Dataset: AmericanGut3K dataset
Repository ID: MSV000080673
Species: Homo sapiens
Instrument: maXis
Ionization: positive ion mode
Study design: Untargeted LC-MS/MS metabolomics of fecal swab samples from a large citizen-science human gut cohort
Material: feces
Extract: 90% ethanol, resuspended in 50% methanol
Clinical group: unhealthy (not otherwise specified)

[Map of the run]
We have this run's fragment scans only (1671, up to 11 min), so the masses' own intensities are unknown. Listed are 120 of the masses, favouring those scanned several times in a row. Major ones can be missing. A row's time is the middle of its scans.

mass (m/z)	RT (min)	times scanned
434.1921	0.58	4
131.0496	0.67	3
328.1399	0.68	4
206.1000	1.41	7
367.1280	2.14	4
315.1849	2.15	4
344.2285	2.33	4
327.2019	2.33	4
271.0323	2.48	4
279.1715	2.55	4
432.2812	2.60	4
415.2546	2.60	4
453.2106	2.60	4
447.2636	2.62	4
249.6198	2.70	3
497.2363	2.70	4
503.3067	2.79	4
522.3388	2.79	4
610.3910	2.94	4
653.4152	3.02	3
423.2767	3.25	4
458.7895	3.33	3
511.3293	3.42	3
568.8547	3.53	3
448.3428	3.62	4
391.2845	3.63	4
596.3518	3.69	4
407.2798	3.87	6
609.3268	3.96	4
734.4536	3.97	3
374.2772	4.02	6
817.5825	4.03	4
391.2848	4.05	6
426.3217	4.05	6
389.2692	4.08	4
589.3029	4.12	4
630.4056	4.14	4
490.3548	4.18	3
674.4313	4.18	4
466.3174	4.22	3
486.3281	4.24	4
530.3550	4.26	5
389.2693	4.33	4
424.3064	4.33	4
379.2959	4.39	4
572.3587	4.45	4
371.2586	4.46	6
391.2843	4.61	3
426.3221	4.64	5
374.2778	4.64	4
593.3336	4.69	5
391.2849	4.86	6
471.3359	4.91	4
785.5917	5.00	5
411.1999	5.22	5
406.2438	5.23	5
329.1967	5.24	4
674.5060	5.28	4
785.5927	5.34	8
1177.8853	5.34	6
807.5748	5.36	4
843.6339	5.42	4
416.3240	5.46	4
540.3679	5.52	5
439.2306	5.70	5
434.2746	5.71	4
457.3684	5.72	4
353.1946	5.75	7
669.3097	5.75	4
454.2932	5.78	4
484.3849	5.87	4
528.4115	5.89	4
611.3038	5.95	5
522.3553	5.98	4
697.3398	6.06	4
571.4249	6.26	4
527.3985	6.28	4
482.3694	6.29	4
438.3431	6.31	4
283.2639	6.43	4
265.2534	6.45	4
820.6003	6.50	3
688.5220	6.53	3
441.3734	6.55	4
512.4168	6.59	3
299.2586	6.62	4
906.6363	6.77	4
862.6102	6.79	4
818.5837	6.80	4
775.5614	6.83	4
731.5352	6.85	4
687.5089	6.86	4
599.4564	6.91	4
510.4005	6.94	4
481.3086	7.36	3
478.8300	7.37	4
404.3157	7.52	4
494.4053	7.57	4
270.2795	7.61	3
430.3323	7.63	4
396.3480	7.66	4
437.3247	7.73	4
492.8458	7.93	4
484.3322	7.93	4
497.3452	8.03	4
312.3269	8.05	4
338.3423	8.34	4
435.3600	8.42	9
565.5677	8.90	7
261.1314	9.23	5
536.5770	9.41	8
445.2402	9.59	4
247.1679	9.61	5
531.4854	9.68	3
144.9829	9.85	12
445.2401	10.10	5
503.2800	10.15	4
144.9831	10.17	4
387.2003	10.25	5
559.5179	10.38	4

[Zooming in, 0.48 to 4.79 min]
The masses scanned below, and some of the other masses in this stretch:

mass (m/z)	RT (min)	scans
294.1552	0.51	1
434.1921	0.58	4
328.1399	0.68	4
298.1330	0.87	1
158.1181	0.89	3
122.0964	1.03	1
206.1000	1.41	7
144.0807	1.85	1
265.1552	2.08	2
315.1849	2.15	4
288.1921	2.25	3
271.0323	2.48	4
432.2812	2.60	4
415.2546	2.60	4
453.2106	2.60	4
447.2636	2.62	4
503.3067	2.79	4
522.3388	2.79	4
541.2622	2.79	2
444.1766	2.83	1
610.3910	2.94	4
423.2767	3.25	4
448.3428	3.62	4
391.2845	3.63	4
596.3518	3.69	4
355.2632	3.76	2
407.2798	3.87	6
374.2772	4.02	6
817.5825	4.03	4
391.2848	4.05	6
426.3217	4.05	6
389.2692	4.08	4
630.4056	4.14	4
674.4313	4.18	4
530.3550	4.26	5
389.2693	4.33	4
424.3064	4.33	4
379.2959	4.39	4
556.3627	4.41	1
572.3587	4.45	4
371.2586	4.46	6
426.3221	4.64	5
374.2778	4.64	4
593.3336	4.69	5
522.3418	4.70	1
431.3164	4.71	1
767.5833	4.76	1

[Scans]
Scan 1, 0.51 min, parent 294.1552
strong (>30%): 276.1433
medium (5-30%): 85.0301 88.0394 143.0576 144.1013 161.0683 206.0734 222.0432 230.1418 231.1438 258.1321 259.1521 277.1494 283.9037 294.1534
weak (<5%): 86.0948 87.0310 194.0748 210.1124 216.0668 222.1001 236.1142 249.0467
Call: The ion is C12H24NO7+.
Peak formulas, by exact mass:
88.0394: C3H6NO2+
144.1013: C7H14NO2+
210.1124: C11H16NO3+
258.1321: C12H20NO5+ (2 H2O lost)
276.1433: C12H22NO6+ (H2O lost)
294.1534: C12H24NO7+ (precursor)

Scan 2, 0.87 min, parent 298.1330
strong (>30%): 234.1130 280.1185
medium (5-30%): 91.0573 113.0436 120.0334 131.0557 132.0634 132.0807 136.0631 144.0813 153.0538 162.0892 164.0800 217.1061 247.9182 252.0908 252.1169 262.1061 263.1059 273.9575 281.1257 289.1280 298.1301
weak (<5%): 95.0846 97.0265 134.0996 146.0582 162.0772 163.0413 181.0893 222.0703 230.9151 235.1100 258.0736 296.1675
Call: Fragments with one fitting formula: 144.0813 C10H10N+, 132.0807 C9H10N+. No confident formula. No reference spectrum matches.

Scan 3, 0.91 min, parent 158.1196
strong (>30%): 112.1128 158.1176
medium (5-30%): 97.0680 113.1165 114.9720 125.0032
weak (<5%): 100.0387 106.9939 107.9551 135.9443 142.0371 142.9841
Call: Losses from the precursor: CH2O2 to 112.1128. No confident formula. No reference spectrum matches.

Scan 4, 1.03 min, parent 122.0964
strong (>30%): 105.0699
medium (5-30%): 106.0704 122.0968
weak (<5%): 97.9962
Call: The ion is C8H12N+. Class: Benzene and substituted derivatives.
Peak formulas, by exact mass:
105.0699: C8H9+ (NH3 lost)
122.0968: C8H12N+ (precursor)

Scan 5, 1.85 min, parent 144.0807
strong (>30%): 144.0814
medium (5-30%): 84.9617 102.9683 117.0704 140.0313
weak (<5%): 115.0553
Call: The ion is C10H10N+.

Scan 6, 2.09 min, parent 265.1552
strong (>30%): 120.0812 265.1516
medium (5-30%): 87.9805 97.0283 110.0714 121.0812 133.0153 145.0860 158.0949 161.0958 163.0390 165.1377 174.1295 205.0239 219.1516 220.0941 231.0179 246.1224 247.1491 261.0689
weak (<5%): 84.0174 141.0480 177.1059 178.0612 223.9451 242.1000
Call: Likely formula C14H20N2O3 ([M+H]+, ion C14H21N2O3+). Class: Carboxylic acids and derivatives.
Peak formulas, by exact mass:
97.0283: C5H5O2+
120.0812: C8H10N+
145.0860: C7H13O3+
161.0958: C11H13O+
163.0390: C9H7O3+
165.1377: C10H17N2+
265.1516: C14H21N2O3+ (precursor)
Chance of each structure for C14H20N2O3 [M+H]+:
Phenylalanylvaline, CC(C)C(NC(=O)C(N)Cc1ccccc1)C(=O)O 0.23
other 0.77

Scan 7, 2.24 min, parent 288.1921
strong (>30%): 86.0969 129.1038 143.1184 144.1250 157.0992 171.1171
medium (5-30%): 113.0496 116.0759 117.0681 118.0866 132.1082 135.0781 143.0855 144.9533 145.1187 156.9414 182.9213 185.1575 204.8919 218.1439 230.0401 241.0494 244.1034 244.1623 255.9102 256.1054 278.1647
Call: The ion is C13H26N3O4+. A better scan would help confirm this. Some main peaks are unassigned, so the spectrum may be mixed.

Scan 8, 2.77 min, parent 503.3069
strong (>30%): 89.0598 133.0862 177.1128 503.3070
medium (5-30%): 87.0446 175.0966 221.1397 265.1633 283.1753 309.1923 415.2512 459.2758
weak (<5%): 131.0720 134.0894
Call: undecaethylene glycol, C22H46O12, [M+H]+, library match (level 2). SMILES OCCOCCOCCOCCOCCOCCOCCOCCOCCOCCOCCO. Compound class: Organooxygen compounds.
Peak formulas, by exact mass:
87.0446: C4H7O2+
89.0598: C4H9O2+ (*CCOCCO)
175.0966: C8H15O4+
265.1633: C12H25O6+ (*CCOCCOCCOCCOCCOCCO)
283.1753: C12H27O7+ (*OCCOCCOCCOCCOCCOCCO)
503.3070: C22H47O12+ (precursor)

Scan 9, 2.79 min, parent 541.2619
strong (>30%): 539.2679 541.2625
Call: Appears at about the same time as scan 8, and the two masses fit one molecule, C22H46O12, as [M+H]+ there and [M+K]+ here. The ion is then C22H46KO12+.

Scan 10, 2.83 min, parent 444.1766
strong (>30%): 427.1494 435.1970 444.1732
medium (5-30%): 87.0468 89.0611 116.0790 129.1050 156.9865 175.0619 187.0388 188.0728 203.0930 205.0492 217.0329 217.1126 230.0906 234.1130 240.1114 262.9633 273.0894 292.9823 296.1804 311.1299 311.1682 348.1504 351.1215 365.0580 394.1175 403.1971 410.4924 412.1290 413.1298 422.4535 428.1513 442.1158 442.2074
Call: Tentative composition C22H26N3O7+.
Peak formulas, by exact mass:
175.0619: C10H9NO2+•
187.0388: C11H7O3+
203.0930: C12H13NO2+•
205.0492: C11H9O4+
217.0329: C8H9O7+
234.1130: C13H16NO3+
240.1114: C14H14N3O+
273.0894: C19H13O2+
351.1215: C21H19O5+ (CH7N3O2 lost)
427.1494: C22H23N2O7+ (NH3 lost)
444.1732: C22H26N3O7+ (precursor)

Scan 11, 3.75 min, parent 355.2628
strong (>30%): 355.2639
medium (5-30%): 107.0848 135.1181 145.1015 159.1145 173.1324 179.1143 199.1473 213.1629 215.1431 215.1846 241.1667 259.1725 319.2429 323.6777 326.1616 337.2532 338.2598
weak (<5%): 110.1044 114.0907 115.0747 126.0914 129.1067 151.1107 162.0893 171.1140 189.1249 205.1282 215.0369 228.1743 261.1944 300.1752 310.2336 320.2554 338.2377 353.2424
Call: The ion is C24H35O2+.

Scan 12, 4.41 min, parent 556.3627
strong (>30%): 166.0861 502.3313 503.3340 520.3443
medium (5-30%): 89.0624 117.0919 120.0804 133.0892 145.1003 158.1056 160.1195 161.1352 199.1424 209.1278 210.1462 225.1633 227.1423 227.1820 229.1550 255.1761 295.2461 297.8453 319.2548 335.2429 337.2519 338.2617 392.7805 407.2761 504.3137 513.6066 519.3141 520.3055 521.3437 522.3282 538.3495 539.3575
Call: [M+H]+ of C33H49NO6; probably Phe-CA, CC(CCC(=O)NC(Cc1ccccc1)C(=O)O)C1CCC2C3C(O)CC4CC(O)CCC4(C)C3CC(O)C12C or a near isomer. Class: Steroids and steroid derivatives.
Peak formulas, by exact mass:
120.0804: C8H10N+
145.1003: C11H13+
166.0861: C9H12NO2+
225.1633: C17H21+
227.1423: C16H19O+
335.2429: C17H35O6+
337.2519: C24H33O+
502.3313: C33H44NO3+ (3 H2O lost)
538.3495: C33H48NO5+ (H2O lost)
539.3575: C33H49NO5+•
Chance of each structure for C33H49NO6 [M+H]+:
Phe-CA, CC(CCC(=O)NC(Cc1ccccc1)C(=O)O)C1CCC2C3C(O)CC4CC(O)CCC4(C)C3CC(O)C12C 0.34
COC(=O)C(NC(=O)CCC(C)C1CCC2C3C(O)CC4CC(O)CCC4(C)C3CC(O)C12C)c1ccccc1 0.22
CCOC(=O)c1ccc(NC(=O)CCC(C)C2CCC3C4C(O)CC5CC(O)CCC5(C)C4CC(O)C23C)cc1 0.06
CCOC(=O)c1cccc(NC(=O)CCC(C)C2CCC3C4C(O)CC5CC(O)CCC5(C)C4CC(O)C23C)c1 0.05
other 0.33

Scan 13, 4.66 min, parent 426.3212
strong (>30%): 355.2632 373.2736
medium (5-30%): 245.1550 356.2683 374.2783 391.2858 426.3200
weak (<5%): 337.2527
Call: cholic acid, C24H40O5, [M+NH4]+, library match (level 2). SMILES CC(CCC(=O)O)C1CCC2C3C(O)CC4CC(O)CCC4(C)C3CC(O)C12C. (Lipids and lipid-like molecules / Steroids and steroid derivatives).
Peak formulas, by exact mass:
337.2527: C24H33O+
355.2632: C24H35O2+
373.2736: C24H37O3+ (2 H2O + NH3 lost)
426.3200: C24H44NO5+ (precursor)

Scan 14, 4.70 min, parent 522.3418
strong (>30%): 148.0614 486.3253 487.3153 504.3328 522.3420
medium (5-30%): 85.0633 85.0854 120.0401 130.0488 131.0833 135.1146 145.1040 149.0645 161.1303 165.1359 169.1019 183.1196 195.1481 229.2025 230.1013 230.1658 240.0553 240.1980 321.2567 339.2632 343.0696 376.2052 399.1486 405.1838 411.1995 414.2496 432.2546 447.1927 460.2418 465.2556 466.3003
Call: The ion is C29H48NO7+.

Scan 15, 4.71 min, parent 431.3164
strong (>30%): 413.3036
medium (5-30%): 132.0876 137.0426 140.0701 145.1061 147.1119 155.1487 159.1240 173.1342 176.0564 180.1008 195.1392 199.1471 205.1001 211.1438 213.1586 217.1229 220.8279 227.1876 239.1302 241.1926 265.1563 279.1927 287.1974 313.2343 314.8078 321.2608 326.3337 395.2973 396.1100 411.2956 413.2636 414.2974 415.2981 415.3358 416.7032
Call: The ion is C27H43O4+.

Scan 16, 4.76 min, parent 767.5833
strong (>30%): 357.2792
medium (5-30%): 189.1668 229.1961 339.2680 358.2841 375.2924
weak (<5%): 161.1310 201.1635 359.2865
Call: The ion is C48H79O7+. Another ion of the same compound would help confirm this.
Peak formulas, by exact mass:
201.1635: C15H21+
339.2680: C24H35O+
357.2792: C24H37O2+

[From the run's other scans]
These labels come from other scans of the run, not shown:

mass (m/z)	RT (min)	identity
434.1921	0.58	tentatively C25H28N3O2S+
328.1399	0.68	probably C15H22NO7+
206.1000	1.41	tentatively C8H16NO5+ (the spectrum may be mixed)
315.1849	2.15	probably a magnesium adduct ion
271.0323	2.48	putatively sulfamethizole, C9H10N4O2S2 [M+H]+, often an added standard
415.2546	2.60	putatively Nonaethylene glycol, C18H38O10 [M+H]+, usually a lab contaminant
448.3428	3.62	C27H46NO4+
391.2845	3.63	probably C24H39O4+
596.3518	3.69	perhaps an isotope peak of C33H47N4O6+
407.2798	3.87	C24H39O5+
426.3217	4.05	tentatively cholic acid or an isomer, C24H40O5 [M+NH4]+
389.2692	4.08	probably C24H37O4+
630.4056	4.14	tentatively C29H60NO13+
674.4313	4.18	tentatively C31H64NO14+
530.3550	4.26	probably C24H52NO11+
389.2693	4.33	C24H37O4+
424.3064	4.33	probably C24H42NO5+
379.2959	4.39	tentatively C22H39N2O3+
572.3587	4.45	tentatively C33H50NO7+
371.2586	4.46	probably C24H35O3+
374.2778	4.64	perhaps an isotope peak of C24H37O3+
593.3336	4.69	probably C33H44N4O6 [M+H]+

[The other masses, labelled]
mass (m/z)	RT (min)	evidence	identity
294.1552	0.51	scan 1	C12H24NO7+
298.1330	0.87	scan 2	no label
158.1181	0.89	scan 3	no label
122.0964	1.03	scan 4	C8H12N+
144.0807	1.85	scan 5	probably C10H10N+
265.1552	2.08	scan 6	probably C14H20N2O3 [M+H]+
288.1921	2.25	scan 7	probably C13H26N3O4+ (the spectrum may be mixed)
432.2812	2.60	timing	probably [M+NH4]+ of the molecule that gives 415.2546 (putatively Nonaethylene glycol), usually a lab contaminant
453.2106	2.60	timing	probably [M+K]+ of the molecule that gives 415.2546 (putatively Nonaethylene glycol), usually a lab contaminant
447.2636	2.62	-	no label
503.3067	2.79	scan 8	putatively undecaethylene glycol, C22H46O12 [M+H]+, usually a lab contaminant
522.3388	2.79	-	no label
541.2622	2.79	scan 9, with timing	probably [M+K]+ of the molecule that gives 503.3067 (putatively undecaethylene glycol), usually a lab contaminant
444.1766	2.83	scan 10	tentatively C22H26N3O7+
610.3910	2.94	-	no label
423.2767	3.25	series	probably a PEG-type polymer or detergent, in a series with steps of C2H4O
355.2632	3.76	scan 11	probably C24H35O2+
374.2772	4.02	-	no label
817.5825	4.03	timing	probably [2M+H]+ of the molecule that gives 426.3217 (tentatively cholic acid or an isomer)
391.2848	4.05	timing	probably [M+H-H2O]+ of the molecule that gives 426.3217 (tentatively cholic acid or an isomer)
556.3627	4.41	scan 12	likely Phe-CA or an isomer, C33H49NO6 [M+H]+
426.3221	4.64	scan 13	putatively cholic acid, C24H40O5 [M+NH4]+
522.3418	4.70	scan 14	probably C29H48NO7+
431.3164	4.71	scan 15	probably C27H43O4+
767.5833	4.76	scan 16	probably C48H79O7+

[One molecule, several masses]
- At 2.60 min, 3 masses probably come from one molecule, putatively Nonaethylene glycol (C18H38O10), usually a lab contaminant: 415.2546 [M+H]+, 432.2812 [M+NH4]+ and 453.2106 [M+K]+.
- At 2.79 min, 2 masses probably come from one molecule, putatively undecaethylene glycol (C22H46O12), usually a lab contaminant: 503.3067 [M+H]+ and 541.2622 [M+K]+.
- At 4.05 min, 3 masses probably come from one molecule, tentatively cholic acid or an isomer (C24H40O5): 426.3217 [M+NH4]+, 391.2848 [M+H-H2O]+ and 817.5825 [2M+H]+.